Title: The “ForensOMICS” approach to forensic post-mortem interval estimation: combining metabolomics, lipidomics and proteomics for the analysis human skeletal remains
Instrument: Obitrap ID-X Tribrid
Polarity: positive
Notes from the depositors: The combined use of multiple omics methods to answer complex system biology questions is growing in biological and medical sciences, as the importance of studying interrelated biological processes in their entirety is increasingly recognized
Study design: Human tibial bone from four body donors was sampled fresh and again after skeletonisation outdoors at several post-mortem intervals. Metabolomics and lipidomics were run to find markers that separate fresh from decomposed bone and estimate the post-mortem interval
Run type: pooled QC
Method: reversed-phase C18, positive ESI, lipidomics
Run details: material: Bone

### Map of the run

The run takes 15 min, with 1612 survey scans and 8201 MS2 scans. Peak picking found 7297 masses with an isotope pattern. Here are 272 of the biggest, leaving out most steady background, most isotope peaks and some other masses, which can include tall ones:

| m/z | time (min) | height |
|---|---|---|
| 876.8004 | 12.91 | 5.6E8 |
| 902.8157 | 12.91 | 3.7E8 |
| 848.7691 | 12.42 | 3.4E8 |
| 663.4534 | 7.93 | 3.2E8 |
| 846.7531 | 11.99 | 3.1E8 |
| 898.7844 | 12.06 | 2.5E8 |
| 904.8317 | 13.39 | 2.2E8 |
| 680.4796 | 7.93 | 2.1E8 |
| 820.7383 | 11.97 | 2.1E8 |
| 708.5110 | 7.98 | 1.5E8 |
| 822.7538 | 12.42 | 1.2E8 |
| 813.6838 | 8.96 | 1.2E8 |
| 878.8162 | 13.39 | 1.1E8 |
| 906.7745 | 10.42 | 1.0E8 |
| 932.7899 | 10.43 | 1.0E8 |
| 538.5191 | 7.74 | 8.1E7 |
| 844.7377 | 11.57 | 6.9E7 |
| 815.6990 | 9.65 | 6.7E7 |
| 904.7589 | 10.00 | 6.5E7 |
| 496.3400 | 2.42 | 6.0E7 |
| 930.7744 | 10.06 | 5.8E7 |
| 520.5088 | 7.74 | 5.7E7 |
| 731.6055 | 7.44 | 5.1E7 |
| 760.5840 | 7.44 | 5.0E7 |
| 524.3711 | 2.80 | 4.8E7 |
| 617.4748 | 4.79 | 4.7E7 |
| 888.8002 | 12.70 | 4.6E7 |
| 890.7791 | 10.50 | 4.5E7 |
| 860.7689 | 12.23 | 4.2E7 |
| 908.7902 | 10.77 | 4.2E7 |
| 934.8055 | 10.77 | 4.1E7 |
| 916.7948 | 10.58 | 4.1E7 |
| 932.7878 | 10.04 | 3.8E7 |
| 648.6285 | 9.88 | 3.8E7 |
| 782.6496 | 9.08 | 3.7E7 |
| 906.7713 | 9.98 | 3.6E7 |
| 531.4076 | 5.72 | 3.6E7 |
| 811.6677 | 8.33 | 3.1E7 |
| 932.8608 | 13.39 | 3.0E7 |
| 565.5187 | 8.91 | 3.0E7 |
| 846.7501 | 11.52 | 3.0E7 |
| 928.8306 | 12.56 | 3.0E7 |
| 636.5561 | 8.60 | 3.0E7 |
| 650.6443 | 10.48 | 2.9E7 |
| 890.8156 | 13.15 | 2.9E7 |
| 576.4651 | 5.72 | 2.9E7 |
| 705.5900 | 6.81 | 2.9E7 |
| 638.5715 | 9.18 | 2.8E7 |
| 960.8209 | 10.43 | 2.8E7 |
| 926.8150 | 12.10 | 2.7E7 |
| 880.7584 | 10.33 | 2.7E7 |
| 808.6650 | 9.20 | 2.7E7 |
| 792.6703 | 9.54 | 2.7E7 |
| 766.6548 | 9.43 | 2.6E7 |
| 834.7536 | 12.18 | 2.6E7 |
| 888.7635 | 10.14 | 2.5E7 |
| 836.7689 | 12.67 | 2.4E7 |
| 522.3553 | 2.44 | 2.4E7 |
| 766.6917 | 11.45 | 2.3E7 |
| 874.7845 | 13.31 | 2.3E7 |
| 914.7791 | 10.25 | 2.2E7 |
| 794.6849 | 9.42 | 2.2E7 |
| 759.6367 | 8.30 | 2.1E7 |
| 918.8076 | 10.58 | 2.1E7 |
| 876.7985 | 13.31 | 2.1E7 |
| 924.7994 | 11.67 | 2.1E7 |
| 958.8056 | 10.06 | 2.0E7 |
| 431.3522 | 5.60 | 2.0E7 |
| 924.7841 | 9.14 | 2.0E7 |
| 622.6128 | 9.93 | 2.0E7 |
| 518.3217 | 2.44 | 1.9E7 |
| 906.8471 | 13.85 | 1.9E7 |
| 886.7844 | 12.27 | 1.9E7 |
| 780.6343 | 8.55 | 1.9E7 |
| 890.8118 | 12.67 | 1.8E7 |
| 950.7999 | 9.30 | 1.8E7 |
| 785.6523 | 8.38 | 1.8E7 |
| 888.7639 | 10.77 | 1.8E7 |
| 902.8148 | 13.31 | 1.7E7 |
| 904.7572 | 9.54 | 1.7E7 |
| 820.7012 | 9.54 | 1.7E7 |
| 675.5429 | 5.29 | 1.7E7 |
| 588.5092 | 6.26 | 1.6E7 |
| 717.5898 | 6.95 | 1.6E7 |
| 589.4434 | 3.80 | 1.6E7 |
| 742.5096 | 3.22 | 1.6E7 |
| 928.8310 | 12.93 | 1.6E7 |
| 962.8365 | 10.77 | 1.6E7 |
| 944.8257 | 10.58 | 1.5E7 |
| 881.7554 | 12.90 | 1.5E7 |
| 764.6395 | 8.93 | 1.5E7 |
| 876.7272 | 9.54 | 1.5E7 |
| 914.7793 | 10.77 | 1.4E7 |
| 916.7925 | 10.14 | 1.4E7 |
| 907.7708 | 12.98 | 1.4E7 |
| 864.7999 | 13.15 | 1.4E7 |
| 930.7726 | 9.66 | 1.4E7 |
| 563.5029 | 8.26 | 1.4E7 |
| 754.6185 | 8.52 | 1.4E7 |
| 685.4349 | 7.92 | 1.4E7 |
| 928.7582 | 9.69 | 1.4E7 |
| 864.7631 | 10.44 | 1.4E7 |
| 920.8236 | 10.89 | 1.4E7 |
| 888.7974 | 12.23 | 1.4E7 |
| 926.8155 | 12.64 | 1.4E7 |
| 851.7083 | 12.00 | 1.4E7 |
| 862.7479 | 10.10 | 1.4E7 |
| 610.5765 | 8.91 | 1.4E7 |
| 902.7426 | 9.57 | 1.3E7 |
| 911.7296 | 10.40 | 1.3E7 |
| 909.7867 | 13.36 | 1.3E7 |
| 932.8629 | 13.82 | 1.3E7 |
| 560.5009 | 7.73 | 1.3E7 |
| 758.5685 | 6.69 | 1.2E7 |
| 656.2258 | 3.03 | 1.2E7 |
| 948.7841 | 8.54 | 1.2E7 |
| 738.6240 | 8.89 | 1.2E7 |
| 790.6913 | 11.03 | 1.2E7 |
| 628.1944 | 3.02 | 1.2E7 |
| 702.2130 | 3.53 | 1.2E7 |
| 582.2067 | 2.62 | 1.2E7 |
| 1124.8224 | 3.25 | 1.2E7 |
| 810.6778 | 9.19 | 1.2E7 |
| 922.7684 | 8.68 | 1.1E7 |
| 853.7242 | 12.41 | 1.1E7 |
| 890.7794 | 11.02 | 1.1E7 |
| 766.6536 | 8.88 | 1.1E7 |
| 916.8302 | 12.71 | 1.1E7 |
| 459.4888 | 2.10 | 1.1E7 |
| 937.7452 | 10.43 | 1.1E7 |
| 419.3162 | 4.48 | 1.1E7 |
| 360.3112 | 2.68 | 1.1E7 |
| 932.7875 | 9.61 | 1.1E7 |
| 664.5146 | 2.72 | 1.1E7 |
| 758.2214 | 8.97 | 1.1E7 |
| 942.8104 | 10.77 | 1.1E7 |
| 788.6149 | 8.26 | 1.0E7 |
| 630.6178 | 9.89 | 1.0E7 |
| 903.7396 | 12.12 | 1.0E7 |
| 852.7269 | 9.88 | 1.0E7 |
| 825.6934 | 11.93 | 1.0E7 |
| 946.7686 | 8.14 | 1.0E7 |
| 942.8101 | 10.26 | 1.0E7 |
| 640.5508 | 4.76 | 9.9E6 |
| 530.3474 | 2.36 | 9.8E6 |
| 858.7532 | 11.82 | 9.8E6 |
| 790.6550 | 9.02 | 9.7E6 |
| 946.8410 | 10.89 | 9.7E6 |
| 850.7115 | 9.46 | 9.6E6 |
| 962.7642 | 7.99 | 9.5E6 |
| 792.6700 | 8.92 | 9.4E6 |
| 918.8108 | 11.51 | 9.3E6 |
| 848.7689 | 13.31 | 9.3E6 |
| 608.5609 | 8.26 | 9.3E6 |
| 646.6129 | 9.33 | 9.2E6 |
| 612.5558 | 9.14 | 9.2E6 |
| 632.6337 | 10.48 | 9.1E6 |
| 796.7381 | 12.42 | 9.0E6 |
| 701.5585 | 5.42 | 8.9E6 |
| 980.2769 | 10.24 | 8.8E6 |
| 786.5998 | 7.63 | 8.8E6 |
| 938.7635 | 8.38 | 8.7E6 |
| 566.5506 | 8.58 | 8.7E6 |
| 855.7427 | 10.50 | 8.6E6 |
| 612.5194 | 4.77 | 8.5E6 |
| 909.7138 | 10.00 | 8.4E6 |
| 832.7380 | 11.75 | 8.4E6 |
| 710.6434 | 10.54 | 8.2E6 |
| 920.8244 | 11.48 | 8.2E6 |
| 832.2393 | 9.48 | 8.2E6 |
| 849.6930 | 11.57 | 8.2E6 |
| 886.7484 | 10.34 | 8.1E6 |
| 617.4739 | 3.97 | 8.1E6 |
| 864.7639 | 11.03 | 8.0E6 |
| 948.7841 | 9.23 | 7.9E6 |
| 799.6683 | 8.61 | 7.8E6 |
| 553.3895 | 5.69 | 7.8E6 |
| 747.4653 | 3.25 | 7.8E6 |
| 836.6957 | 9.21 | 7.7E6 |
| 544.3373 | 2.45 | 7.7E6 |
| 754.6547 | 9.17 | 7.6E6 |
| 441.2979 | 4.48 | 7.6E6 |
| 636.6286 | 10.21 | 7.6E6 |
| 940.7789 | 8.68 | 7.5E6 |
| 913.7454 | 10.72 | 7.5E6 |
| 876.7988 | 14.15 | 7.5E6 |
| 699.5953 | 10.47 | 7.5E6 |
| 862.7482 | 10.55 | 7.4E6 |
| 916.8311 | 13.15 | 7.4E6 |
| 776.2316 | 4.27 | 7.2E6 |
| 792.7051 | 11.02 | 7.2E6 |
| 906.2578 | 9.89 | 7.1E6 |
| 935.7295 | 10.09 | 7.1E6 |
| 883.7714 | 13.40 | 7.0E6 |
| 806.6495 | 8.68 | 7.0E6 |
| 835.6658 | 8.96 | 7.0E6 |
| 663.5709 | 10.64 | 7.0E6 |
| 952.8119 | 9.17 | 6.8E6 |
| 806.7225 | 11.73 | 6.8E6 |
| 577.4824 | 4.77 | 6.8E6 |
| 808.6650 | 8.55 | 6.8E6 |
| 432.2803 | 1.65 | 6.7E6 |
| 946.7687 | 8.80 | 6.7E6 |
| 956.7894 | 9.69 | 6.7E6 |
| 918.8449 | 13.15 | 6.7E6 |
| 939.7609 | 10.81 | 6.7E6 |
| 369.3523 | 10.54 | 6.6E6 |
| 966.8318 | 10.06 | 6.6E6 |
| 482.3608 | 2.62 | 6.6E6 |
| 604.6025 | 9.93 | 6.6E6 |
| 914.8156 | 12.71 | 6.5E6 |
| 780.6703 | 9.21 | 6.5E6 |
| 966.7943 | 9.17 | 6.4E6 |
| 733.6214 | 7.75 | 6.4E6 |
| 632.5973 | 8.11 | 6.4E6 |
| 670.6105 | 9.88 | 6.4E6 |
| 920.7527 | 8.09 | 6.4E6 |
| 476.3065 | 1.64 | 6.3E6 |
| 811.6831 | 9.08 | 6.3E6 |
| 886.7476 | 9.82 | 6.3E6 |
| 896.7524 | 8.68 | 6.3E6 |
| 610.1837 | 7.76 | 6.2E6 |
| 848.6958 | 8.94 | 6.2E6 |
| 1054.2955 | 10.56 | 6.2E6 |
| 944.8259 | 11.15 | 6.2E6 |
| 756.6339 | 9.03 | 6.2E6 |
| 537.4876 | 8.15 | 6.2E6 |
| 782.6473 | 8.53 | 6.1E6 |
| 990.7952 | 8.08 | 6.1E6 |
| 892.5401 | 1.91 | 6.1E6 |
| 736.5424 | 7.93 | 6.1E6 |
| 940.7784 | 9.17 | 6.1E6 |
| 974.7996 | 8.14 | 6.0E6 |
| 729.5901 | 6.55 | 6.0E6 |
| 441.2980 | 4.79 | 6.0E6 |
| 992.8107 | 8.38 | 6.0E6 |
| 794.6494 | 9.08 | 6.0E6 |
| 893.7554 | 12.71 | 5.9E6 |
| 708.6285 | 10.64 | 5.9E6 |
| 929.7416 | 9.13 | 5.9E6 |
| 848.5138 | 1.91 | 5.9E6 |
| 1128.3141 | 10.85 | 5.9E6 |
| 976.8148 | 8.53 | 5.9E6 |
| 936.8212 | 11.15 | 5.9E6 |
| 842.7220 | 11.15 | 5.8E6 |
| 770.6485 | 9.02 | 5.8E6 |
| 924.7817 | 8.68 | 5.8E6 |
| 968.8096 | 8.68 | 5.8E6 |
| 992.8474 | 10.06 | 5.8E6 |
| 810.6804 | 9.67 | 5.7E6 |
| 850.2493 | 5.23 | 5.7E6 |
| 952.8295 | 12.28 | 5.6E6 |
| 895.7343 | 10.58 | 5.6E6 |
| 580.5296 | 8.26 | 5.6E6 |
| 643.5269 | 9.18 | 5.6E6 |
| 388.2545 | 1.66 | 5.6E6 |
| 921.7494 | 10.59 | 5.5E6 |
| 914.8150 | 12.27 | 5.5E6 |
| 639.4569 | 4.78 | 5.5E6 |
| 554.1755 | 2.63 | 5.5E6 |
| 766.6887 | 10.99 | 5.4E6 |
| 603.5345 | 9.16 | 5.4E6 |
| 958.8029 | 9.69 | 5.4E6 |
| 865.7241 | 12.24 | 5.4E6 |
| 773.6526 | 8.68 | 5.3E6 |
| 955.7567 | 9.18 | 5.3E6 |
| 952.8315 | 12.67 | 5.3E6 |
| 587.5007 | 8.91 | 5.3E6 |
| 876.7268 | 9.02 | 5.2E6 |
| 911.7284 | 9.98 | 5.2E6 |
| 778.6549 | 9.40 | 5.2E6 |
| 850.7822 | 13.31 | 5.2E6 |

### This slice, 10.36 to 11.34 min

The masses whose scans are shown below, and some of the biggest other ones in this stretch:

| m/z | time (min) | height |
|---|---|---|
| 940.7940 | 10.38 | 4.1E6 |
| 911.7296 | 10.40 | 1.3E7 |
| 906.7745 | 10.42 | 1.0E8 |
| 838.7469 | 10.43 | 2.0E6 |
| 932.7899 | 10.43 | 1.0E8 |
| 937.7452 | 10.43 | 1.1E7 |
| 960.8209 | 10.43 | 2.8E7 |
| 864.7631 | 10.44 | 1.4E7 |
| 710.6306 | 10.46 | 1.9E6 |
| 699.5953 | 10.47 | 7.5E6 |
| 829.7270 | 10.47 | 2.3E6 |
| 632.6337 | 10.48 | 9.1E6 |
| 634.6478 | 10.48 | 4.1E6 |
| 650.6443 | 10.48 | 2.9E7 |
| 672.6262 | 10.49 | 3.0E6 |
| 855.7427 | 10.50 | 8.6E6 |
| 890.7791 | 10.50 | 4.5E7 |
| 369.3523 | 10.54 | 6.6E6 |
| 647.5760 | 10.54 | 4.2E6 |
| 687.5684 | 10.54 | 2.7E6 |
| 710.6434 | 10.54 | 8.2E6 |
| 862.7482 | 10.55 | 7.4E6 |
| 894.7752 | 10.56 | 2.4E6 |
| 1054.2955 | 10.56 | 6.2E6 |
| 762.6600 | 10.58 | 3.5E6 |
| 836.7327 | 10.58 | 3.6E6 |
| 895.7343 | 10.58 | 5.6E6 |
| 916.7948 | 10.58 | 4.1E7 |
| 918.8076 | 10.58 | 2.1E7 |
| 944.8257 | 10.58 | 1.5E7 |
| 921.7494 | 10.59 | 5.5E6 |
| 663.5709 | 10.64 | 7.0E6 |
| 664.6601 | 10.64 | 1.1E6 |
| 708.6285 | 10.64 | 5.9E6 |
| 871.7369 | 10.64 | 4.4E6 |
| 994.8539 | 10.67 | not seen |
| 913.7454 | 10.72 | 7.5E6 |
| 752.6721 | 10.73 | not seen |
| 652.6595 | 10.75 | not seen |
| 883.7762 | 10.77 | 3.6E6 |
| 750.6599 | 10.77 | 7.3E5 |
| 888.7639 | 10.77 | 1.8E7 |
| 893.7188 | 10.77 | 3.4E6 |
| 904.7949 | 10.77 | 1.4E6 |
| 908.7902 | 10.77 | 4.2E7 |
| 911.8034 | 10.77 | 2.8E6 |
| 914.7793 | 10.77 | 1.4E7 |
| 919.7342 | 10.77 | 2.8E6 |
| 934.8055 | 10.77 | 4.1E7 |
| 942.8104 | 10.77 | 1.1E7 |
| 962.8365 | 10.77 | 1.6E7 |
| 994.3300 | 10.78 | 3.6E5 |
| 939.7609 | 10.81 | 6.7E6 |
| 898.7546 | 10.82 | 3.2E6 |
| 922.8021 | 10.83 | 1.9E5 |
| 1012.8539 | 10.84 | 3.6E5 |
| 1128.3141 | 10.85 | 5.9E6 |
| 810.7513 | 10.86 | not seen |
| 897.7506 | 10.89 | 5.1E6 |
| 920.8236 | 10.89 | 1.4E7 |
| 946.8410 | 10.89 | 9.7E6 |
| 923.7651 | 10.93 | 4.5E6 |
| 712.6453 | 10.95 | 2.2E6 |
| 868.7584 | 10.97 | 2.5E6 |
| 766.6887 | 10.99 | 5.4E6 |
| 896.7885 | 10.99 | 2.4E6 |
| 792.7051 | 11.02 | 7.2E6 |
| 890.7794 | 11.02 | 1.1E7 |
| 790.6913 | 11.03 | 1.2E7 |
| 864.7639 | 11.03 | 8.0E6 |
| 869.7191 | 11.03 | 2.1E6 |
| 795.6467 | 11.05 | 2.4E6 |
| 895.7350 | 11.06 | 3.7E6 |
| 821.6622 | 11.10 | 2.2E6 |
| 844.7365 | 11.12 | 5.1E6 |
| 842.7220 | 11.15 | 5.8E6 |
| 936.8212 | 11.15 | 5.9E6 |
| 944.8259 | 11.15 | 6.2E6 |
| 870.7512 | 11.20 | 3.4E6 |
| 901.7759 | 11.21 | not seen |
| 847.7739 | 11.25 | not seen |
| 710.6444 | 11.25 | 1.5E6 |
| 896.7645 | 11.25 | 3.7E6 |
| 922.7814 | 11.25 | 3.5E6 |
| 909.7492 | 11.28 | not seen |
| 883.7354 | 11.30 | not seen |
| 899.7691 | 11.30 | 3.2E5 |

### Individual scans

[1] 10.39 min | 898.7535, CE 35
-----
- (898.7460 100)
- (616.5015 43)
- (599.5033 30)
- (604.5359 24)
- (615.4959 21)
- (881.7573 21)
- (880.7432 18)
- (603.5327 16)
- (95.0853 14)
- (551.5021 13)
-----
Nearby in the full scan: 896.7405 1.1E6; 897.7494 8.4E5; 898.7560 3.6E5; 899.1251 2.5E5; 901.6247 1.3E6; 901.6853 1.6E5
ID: Losses from the precursor: H2O to 880.7432. Small ions: 95.0853 C7H11+.

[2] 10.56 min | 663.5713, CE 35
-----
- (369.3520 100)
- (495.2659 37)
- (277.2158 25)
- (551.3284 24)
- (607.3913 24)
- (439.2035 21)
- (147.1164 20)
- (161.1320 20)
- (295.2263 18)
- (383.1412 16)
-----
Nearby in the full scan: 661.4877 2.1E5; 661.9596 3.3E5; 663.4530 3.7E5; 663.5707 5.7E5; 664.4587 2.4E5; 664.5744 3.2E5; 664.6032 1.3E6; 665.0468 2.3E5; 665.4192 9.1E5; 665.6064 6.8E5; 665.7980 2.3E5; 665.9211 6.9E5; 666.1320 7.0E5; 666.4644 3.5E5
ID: Likely formula C45H74O3 ([M+H]+, ion C45H75O3+). Confidence 0.92. Class: Steroids and steroid derivatives.
Peak assignments: 147.1164: C11H15+; 161.1320: C12H17+; 277.2158: C18H29O2+; 295.2263: C18H31O3+; 369.3520: C27H45+
Possible structures for C45H74O3 [M+H]+ (probability): CCCCCCCc1ccc(CCCCCCC(=O)OC2CCC3(C)C(=CCC4C3CCC3(C)C(C(C)CCCC(C)C)CCC43)C2)o1, p=10%; CCCCCc1ccc(CCCCCCCCC(=O)OC2CCC3(C)C(=CCC4C3CCC3(C)C(C(C)CCCC(C)C)CCC43)C2)o1, p=5%; CCCCCc1oc(CCCCCCC(=O)OC2CCC3(C)C(=CCC4C3CCC3(C)C(C(C)CCCC(C)C)CCC43)C2)c(C)c1C, p=4%; none of these, p=81%

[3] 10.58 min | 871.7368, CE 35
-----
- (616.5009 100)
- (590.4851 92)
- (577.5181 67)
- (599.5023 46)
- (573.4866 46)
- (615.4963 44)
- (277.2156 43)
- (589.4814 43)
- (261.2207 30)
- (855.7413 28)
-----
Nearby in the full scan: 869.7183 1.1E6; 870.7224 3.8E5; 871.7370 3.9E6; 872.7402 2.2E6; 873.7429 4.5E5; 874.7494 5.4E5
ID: Ion formula probably C55H99O7+. Confidence 0.87. Class: Glycerolipids. A better scan would help confirm this.
Peak assignments: 261.2207: C18H29O+; 277.2156: C18H29O2+; 573.4866: C37H65O4+; 577.5181: C37H69O4+; 589.4814: C37H65O5+; 599.5023: C39H67O4+; 615.4963: C39H67O5+

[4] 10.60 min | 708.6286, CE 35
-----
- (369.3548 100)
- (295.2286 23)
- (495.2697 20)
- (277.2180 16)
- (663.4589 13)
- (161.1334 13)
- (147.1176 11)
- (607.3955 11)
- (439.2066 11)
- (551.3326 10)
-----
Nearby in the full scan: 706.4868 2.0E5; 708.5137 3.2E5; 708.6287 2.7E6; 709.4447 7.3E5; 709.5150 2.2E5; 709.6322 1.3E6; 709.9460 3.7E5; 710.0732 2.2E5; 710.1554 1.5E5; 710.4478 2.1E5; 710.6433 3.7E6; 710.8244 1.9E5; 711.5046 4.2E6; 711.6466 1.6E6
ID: Ion formula probably C47H82NO3+.

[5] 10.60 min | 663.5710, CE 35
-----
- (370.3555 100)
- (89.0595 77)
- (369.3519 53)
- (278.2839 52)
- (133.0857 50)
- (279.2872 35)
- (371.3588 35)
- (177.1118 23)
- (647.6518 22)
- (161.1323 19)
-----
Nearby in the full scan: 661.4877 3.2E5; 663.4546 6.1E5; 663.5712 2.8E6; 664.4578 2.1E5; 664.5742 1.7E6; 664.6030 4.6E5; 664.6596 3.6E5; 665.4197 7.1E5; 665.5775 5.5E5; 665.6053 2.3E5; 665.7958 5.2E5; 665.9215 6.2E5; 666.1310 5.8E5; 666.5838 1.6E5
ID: Composition C45H75O3+; not identified further. A better scan would help confirm this. Much of the strong signal is not assigned to this ion.

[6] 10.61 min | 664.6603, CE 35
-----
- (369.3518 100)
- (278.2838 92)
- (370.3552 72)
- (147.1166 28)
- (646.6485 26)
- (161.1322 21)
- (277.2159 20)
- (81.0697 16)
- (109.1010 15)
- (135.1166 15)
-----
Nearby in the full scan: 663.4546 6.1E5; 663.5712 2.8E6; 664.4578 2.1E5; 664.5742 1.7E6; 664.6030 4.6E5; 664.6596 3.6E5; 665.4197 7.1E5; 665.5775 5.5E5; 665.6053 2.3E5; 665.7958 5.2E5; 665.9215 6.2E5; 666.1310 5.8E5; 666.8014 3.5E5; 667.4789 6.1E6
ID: Composition C43H86NO3+; not identified further. Confidence 0.92. The spectrum may be mixed.
Peak assignments: 81.0697: C6H9+; 109.1010: C8H13+; 135.1166: C10H15+; 147.1166: C11H15+; 161.1322: C12H17+; 277.2159: C18H29O2+; 278.2838: C19H36N+; 646.6485: C43H84NO2+ (H2O lost)

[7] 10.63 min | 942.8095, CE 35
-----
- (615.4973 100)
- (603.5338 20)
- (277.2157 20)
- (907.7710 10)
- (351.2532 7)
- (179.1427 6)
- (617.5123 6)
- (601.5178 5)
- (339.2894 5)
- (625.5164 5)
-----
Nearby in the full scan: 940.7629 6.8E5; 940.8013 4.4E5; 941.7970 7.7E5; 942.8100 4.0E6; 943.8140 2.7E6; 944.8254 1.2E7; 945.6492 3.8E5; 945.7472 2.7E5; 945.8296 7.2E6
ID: Ion formula probably C59H108NO7+.
Peak assignments: 179.1427: C12H19O+; 277.2157: C18H29O2+; 339.2894: C21H39O3+; 351.2532: C21H35O4+; 601.5178: C39H69O4+; 603.5338: C39H71O4+; 615.4973: C39H67O5+; 617.5123: C39H69O5+; 625.5164: C41H69O4+; 907.7710: C59H103O6+ (H2O + NH3 lost)

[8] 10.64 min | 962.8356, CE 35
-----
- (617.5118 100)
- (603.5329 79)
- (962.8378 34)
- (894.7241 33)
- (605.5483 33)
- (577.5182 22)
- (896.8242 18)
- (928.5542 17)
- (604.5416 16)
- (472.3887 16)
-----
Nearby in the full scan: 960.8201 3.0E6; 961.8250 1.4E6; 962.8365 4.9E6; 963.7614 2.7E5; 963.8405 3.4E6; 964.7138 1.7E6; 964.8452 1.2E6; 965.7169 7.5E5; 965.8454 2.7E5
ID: Ion formula probably C59H112NO8+.
Peak assignments: 472.3887: C31H52O3+•; 577.5182: C37H69O4+; 603.5329: C39H71O4+; 604.5416: C39H72O4+•; 605.5483: C39H73O4+; 617.5118: C39H69O5+; 896.8242: C55H110NO7+ (C4H2O lost); 962.8378: precursor

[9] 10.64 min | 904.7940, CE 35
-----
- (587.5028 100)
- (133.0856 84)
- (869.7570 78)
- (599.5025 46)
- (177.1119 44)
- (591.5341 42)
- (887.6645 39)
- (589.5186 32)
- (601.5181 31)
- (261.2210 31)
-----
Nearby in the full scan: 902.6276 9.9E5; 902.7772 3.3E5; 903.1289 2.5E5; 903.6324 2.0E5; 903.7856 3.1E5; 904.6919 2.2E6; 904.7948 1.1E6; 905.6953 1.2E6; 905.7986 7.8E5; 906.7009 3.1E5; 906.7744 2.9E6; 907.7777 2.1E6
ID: Ion formula probably C56H106NO7+. The spectrum may be mixed.
Peak assignments: 261.2210: C18H29O+; 587.5028: C38H67O4+; 589.5186: C38H69O4+; 591.5341: C38H71O4+; 601.5181: C39H69O4+; 869.7570: C56H101O6+ (H2O + NH3 lost)

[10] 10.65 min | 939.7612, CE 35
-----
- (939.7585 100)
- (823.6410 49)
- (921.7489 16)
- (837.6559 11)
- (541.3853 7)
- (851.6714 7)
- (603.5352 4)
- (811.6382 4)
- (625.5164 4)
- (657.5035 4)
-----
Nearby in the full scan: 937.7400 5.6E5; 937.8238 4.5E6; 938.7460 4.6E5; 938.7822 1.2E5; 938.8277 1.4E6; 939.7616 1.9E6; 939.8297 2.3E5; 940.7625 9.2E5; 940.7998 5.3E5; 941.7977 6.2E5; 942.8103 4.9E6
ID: Likely formula C57H104O8 ([M+Na]+, ion C57H104NaO8+). Confidence 0.77.
Peak assignments: 541.3853: C32H54NaO5+; 603.5352: C39H71O4+; 657.5035: C39H70NaO6+; 811.6382: C49H88NaO7+ (C8H16O lost); 823.6410: C50H88NaO7+ (C7H16O lost); 837.6559: C51H90NaO7+ (C6H14O lost); 851.6714: C52H92NaO7+ (C5H12O lost); 921.7489: C57H102NaO7+ (H2O lost); 939.7585: precursor

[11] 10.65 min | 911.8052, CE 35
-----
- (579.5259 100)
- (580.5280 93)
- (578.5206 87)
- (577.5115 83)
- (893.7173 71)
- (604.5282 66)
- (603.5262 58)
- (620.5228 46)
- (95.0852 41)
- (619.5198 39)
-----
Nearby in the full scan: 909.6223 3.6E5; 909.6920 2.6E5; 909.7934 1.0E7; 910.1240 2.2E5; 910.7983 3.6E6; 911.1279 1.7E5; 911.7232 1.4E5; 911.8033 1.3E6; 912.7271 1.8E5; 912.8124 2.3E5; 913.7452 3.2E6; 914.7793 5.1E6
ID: Small ions: 95.0852 C7H11+.

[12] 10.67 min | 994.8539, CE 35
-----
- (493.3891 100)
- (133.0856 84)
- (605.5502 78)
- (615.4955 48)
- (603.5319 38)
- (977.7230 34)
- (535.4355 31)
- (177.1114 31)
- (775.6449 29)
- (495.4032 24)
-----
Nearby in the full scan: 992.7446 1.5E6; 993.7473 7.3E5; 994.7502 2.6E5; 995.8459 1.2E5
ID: No annotation.

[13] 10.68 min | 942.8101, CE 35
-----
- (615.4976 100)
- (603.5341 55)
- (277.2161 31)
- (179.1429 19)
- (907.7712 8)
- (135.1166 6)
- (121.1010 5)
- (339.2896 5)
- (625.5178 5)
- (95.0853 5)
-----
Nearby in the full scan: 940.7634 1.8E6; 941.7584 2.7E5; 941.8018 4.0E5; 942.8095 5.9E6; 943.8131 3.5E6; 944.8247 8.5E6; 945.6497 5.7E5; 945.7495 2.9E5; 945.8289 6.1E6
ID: Ion formula probably C59H108NO7+.
Peak assignments: 95.0853: C7H11+; 121.1010: C9H13+; 135.1166: C10H15+; 179.1429: C12H19O+; 277.2161: C18H29O2+; 339.2896: C21H39O3+; 603.5341: C39H71O4+; 615.4976: C39H67O5+; 625.5178: C41H69O4+; 907.7712: C59H103O6+ (H2O + NH3 lost)

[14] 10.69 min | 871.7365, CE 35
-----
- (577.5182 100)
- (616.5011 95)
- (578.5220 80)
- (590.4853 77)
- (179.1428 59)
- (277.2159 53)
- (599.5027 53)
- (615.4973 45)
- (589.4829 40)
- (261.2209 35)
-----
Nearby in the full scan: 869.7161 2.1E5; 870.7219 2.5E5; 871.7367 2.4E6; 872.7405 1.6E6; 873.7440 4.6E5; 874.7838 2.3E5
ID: Likely formula C55H98O7 ([M+H]+, ion C55H99O7+). Confidence 0.88. Class: Glycerolipids.
Peak assignments: 179.1428: C12H19O+; 261.2209: C18H29O+; 277.2159: C18H29O2+; 577.5182: C37H69O4+; 589.4829: C37H65O5+; 599.5027: C39H67O4+; 615.4973: C39H67O5+

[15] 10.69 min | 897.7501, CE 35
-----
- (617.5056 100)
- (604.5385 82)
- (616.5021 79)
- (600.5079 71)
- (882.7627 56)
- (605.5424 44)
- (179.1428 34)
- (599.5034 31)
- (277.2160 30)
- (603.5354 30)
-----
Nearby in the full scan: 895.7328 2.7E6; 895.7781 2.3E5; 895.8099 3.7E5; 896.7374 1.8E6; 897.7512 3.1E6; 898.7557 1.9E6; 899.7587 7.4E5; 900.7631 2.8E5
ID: Ion formula probably C57H101O7+. Another ion of the same compound would help confirm this. Confidence 0.60.
Peak assignments: 179.1428: C12H19O+; 277.2160: C18H29O2+; 599.5034: C39H67O4+; 600.5079: C39H68O4+•; 603.5354: C39H71O4+; 616.5021: C39H68O5+•

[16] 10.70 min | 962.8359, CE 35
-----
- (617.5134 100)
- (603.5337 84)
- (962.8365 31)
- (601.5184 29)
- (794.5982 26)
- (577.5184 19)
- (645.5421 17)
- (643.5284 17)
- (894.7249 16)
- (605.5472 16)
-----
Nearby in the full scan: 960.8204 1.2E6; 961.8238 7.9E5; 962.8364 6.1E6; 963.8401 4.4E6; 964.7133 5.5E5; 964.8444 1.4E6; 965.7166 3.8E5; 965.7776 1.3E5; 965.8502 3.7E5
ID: Ion formula probably C59H112NO8+.
Peak assignments: 577.5184: C37H69O4+; 601.5184: C39H69O4+; 603.5337: C39H71O4+; 605.5472: C39H73O4+; 617.5134: C39H69O5+; 645.5421: C41H73O5+; 962.8365: precursor

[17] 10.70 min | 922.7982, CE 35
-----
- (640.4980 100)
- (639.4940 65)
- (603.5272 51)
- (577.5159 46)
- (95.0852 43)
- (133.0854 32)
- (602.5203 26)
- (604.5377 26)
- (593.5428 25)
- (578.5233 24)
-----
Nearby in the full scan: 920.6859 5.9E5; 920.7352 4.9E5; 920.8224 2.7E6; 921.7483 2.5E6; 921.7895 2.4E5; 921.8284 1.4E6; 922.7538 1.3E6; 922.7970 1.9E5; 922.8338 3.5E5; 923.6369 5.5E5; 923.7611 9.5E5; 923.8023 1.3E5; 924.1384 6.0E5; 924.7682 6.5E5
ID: Ion formula probably C56H106NO8+. What was isolated is the M+2 isotope of that ion. The spectrum may be mixed.

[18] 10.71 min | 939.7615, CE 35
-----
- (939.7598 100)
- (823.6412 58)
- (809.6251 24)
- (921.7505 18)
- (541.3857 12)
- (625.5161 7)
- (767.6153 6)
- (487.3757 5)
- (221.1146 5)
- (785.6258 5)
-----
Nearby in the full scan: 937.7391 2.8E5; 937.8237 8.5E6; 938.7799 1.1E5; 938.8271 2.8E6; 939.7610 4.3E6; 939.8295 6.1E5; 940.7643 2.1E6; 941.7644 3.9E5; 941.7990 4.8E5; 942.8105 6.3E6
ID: Likely formula C57H104O8 ([M+Na]+, ion C57H104NaO8+). Confidence 0.77.
Peak assignments: 221.1146: C11H18NaO3+; 541.3857: C32H54NaO5+; 767.6153: C47H84NaO6+ (C10H20O2 lost); 809.6251: C49H86NaO7+ (C8H18O lost); 823.6412: C50H88NaO7+ (C7H16O lost); 921.7505: C57H102NaO7+ (H2O lost); 939.7598: precursor

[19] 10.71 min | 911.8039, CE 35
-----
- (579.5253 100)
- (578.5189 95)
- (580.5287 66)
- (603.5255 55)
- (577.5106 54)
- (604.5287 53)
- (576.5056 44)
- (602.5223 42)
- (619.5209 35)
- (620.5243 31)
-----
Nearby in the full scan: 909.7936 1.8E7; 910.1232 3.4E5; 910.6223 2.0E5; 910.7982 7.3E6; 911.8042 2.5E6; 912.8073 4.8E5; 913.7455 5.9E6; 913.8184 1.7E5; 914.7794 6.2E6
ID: Unknown.

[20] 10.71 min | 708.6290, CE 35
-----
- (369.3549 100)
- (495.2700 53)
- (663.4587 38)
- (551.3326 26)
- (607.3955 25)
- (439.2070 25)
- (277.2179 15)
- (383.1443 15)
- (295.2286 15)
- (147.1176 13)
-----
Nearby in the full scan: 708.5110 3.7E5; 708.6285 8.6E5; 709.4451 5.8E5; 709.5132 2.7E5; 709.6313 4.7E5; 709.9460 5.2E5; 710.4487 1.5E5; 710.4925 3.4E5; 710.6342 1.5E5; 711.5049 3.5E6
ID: Likely formula C47H78O3 ([M+NH4]+, ion C47H82NO3+).

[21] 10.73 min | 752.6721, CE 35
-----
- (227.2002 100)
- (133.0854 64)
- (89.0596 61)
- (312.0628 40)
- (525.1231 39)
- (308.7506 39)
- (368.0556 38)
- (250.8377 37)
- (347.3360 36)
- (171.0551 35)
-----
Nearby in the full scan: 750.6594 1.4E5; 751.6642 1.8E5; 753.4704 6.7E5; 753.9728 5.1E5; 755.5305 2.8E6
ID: Composition C46H90NO6+; not identified further. A better scan would help confirm this.

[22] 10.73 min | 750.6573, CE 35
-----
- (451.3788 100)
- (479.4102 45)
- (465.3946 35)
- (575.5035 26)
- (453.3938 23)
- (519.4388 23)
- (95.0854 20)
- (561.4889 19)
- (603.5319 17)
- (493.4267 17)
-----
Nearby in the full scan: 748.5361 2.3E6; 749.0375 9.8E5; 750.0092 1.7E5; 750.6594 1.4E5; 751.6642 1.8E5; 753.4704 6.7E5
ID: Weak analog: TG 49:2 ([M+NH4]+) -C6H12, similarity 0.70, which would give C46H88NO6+. Small ions: 95.0854 C7H11+. The spectrum may be mixed.

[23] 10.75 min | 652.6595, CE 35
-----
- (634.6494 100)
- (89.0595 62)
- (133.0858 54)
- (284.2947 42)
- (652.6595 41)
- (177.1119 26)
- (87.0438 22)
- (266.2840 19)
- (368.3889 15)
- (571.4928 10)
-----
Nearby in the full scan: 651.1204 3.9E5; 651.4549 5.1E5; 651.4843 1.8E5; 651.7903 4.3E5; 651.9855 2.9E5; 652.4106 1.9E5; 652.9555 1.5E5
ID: Likely formula C42H85NO3 ([M+H]+, ion C42H86NO3+). Confidence 0.95. Class: Sphingolipids.
Peak assignments: 87.0438: C4H7O2+; 266.2840: C18H36N+; 284.2947: C18H38NO+; 368.3889: C24H50NO+; 634.6494: C42H84NO2+ (H2O lost); 652.6595: precursor

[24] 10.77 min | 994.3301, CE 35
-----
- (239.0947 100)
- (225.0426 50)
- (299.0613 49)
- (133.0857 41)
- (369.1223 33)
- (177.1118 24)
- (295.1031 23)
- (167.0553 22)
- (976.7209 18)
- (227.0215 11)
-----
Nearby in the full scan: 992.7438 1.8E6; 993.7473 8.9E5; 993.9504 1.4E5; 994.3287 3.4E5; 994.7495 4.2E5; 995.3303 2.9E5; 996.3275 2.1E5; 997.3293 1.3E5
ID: Reads as siloxane background ion. Confidence 0.95. The spectrum may be mixed.

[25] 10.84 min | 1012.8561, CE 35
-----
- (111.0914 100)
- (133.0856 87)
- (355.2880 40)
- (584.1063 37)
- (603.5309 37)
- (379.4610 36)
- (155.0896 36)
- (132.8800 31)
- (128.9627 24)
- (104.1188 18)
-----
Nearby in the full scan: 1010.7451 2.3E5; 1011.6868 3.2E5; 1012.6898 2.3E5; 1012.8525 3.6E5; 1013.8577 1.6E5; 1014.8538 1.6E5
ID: Small ions: 111.0914 C6H11N2+.

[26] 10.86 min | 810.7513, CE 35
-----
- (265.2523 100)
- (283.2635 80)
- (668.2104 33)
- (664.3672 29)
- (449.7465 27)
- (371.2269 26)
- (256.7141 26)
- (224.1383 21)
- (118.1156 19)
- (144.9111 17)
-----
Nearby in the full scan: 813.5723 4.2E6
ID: Composition C50H100NO6+; not identified further. A better scan would help confirm this.

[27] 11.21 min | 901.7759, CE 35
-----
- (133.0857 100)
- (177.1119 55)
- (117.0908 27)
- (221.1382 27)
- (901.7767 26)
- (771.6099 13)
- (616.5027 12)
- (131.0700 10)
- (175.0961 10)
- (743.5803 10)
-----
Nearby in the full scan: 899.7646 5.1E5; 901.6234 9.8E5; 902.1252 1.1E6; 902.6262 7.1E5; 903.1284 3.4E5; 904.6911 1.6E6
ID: Small ions: 131.0700 C6H11O3+, 117.0908 C6H13O2+.

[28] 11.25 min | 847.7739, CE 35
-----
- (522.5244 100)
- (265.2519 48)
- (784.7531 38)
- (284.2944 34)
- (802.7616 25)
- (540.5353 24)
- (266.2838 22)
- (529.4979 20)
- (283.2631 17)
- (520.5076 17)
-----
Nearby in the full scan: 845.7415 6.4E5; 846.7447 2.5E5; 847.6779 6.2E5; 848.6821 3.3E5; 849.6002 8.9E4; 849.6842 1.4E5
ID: Ion formula probably C54H103O6+. A better scan would help confirm this.

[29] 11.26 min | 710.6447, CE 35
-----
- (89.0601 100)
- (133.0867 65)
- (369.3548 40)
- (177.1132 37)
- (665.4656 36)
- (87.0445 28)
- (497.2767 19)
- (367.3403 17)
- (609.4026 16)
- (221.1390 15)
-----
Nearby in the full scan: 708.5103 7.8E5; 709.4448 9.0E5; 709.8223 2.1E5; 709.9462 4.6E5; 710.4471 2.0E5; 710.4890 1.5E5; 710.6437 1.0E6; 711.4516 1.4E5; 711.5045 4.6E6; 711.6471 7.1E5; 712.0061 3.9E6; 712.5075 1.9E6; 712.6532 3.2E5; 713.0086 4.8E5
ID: Small ions: 89.0601 C4H9O2+, 87.0445 C4H7O2+. Often a marker: 89.0601 (polyethylene glycol unit); isomers are possible.

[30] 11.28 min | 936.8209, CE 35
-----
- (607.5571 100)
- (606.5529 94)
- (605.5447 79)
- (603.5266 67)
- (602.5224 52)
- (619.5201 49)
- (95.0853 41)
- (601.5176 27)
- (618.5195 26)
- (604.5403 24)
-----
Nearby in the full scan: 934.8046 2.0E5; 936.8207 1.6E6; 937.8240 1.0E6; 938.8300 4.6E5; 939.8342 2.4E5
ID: Ion formula probably C57H110NO8+.

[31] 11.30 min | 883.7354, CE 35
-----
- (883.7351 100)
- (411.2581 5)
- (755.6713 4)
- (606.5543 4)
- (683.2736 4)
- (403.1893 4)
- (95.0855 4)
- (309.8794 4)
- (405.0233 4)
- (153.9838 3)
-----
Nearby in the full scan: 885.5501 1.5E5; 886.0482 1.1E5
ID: Ion formula probably C54H100NaO7+. Another ion of the same compound would help confirm this.

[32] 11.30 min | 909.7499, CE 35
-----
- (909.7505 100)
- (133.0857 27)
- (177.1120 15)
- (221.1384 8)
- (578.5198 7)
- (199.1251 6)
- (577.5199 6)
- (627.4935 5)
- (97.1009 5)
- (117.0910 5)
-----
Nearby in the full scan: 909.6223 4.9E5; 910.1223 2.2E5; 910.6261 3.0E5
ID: Ion formula probably C56H102NaO7+.
Peak assignments: 97.1009: C7H13+; 117.0910: C6H13O2+; 577.5199: C37H69O4+; 627.4935: C38H68NaO5+; 909.7505: precursor

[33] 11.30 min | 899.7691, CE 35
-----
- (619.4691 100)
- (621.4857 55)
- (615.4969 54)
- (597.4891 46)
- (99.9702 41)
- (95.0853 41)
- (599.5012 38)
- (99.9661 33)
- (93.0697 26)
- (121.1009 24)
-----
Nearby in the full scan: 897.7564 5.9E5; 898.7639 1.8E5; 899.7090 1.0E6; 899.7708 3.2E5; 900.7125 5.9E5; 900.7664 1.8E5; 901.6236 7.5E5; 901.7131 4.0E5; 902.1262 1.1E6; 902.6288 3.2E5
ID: Ion formula probably C57H103O7+. Another ion of the same compound would help confirm this. The spectrum may be mixed.

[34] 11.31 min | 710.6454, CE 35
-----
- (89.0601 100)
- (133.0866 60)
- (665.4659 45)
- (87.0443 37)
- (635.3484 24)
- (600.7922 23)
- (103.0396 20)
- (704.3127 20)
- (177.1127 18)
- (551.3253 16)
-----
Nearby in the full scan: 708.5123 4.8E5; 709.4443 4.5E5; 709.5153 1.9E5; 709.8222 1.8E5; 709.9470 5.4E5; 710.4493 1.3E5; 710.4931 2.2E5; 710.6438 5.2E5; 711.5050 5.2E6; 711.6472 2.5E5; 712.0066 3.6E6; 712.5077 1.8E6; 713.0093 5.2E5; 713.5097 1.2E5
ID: Small ions: 89.0601 C4H9O2+, 87.0443 C4H7O2+. Often a marker: 89.0601 (polyethylene glycol unit); isomers are possible.

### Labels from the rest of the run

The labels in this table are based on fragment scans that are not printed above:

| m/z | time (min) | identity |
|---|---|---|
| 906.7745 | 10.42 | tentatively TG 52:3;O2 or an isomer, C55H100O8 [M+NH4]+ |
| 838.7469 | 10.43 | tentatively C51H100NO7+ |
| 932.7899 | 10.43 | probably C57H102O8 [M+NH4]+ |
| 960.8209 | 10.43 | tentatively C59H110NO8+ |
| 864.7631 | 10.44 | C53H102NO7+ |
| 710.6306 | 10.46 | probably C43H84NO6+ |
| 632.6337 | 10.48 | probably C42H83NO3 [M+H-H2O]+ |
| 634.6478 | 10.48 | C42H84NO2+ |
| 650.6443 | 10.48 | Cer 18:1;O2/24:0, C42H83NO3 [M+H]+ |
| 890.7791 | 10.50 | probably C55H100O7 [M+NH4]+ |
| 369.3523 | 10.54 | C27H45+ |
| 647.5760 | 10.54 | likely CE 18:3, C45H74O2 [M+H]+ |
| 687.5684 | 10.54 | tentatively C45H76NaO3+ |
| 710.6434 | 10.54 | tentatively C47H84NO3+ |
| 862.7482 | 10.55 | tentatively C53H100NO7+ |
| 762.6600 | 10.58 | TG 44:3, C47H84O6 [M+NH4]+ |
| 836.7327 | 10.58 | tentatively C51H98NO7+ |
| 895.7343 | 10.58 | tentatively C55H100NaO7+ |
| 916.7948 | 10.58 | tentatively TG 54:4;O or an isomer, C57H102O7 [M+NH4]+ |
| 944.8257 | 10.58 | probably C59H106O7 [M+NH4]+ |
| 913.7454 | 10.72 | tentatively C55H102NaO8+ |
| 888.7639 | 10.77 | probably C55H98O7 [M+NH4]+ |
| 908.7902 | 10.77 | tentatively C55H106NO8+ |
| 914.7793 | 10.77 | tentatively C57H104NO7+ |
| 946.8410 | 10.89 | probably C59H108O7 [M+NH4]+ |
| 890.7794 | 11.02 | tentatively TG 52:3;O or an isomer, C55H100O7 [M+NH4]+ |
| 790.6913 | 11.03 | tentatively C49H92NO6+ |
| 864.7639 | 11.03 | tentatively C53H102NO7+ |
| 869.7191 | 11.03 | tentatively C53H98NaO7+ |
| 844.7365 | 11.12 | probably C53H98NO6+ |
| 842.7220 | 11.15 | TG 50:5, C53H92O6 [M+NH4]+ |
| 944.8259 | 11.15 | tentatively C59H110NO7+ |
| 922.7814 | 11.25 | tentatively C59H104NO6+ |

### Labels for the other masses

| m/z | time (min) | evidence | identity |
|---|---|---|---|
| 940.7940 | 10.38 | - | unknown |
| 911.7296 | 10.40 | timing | probably [M+Na]+ of the molecule that gives 906.7745 (tentatively TG 52:3;O2 or an isomer) |
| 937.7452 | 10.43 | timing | probably [M+Na]+ of the molecule that gives 932.7899 (C57H102O8) |
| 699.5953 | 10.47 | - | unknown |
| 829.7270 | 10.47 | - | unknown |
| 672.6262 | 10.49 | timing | probably [M+Na]+ of the molecule that gives 650.6443 (Cer 18:1;O2/24:0) |
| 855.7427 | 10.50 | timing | probably [M+H-H2O]+ of the molecule that gives 890.7791 (C55H100O7) |
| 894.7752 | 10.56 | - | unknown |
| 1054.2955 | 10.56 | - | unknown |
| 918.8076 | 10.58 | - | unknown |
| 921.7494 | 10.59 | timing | probably [M+Na]+ of the molecule that gives 916.7948 (tentatively TG 54:4;O or an isomer) |
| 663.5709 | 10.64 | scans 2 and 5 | probably C45H74O3 [M+H]+ |
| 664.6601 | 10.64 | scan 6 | C43H86NO3+ (the spectrum may be mixed) |
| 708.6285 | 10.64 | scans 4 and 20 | probably C47H78O3 [M+NH4]+ |
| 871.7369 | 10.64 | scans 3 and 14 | probably C55H98O7 [M+H]+ |
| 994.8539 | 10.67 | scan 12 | unknown |
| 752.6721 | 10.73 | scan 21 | probably C46H90NO6+ (not in the survey scan, so doubtful) |
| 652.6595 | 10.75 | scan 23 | probably C42H85NO3 [M+H]+ (not in the survey scan, so doubtful) |
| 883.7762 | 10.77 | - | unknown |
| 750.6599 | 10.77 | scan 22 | unknown |
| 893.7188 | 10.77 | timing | probably [M+Na]+ of the molecule that gives 888.7639 (C55H98O7) |
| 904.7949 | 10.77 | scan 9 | tentatively C56H106NO7+ (the spectrum may be mixed) |
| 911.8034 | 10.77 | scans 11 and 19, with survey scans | probably an isotope peak of 908.7902 |
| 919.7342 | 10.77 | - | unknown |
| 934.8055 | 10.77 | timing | probably [M+NH4]+ of the molecule that gives 939.7609 (C57H104O8) |
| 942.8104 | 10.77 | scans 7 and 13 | tentatively C59H108NO7+ |
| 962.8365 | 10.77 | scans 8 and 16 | tentatively C59H112NO8+ |
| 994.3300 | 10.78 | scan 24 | probably a siloxane background ion |
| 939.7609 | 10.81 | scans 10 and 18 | probably C57H104O8 [M+Na]+ |
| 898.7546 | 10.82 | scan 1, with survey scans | probably an isotope peak of 897.7506 |
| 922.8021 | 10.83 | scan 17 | perhaps an isotope peak of C56H106NO8+ |
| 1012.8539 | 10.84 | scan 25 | unknown |
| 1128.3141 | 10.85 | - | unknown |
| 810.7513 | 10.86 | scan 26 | probably C50H100NO6+ (not in the survey scan, so doubtful) |
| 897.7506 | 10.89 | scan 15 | tentatively C57H101O7+ |
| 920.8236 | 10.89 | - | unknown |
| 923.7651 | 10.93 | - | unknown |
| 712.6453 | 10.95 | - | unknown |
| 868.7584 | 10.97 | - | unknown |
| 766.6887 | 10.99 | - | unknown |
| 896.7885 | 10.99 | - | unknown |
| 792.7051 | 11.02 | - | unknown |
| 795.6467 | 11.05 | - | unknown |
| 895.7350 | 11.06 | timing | probably [M+Na]+ of the molecule that gives 890.7794 (tentatively TG 52:3;O or an isomer) |
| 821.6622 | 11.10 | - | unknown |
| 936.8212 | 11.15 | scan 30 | tentatively C57H110NO8+ |
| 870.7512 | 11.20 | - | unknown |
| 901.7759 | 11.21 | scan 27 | unknown |
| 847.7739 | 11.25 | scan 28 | tentatively C54H103O6+ (not in the survey scan, so doubtful) |
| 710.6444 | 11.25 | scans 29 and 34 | unknown |
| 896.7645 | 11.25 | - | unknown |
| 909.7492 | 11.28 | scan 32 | tentatively C56H102NaO7+ (not in the survey scan, so doubtful) |
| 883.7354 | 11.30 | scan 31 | tentatively C54H100NaO7+ (not in the survey scan, so doubtful) |
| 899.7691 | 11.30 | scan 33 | tentatively C57H103O7+ (the spectrum may be mixed) |

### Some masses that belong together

- At 10.42 min, 2 masses probably come from one molecule, tentatively TG 52:3;O2 or an isomer (C55H100O8): 906.7745 [M+NH4]+ and 911.7296 [M+Na]+.
- At 10.43 min, 2 masses probably come from one molecule, C57H102O8: 932.7899 [M+NH4]+ and 937.7452 [M+Na]+.
- At 10.48 min, 2 masses probably come from one molecule, Cer 18:1;O2/24:0 (C42H83NO3): 650.6443 [M+H]+ and 672.6262 [M+Na]+.
- At 10.50 min, 2 masses probably come from one molecule, C55H100O7: 890.7791 [M+NH4]+ and 855.7427 [M+H-H2O]+.
- At 10.58 min, 2 masses probably come from one molecule, tentatively TG 54:4;O or an isomer (C57H102O7): 916.7948 [M+NH4]+ and 921.7494 [M+Na]+.
- At 10.77 min, 2 masses probably come from one molecule, C55H98O7: 888.7639 [M+NH4]+ and 893.7188 [M+Na]+.
- At 10.81 min, 2 masses probably come from one molecule, C57H104O8: 939.7609 [M+Na]+ and 934.8055 [M+NH4]+.
- At 11.02 min, 2 masses probably come from one molecule, tentatively TG 52:3;O or an isomer (C55H100O7): 890.7794 [M+NH4]+ and 895.7350 [M+Na]+.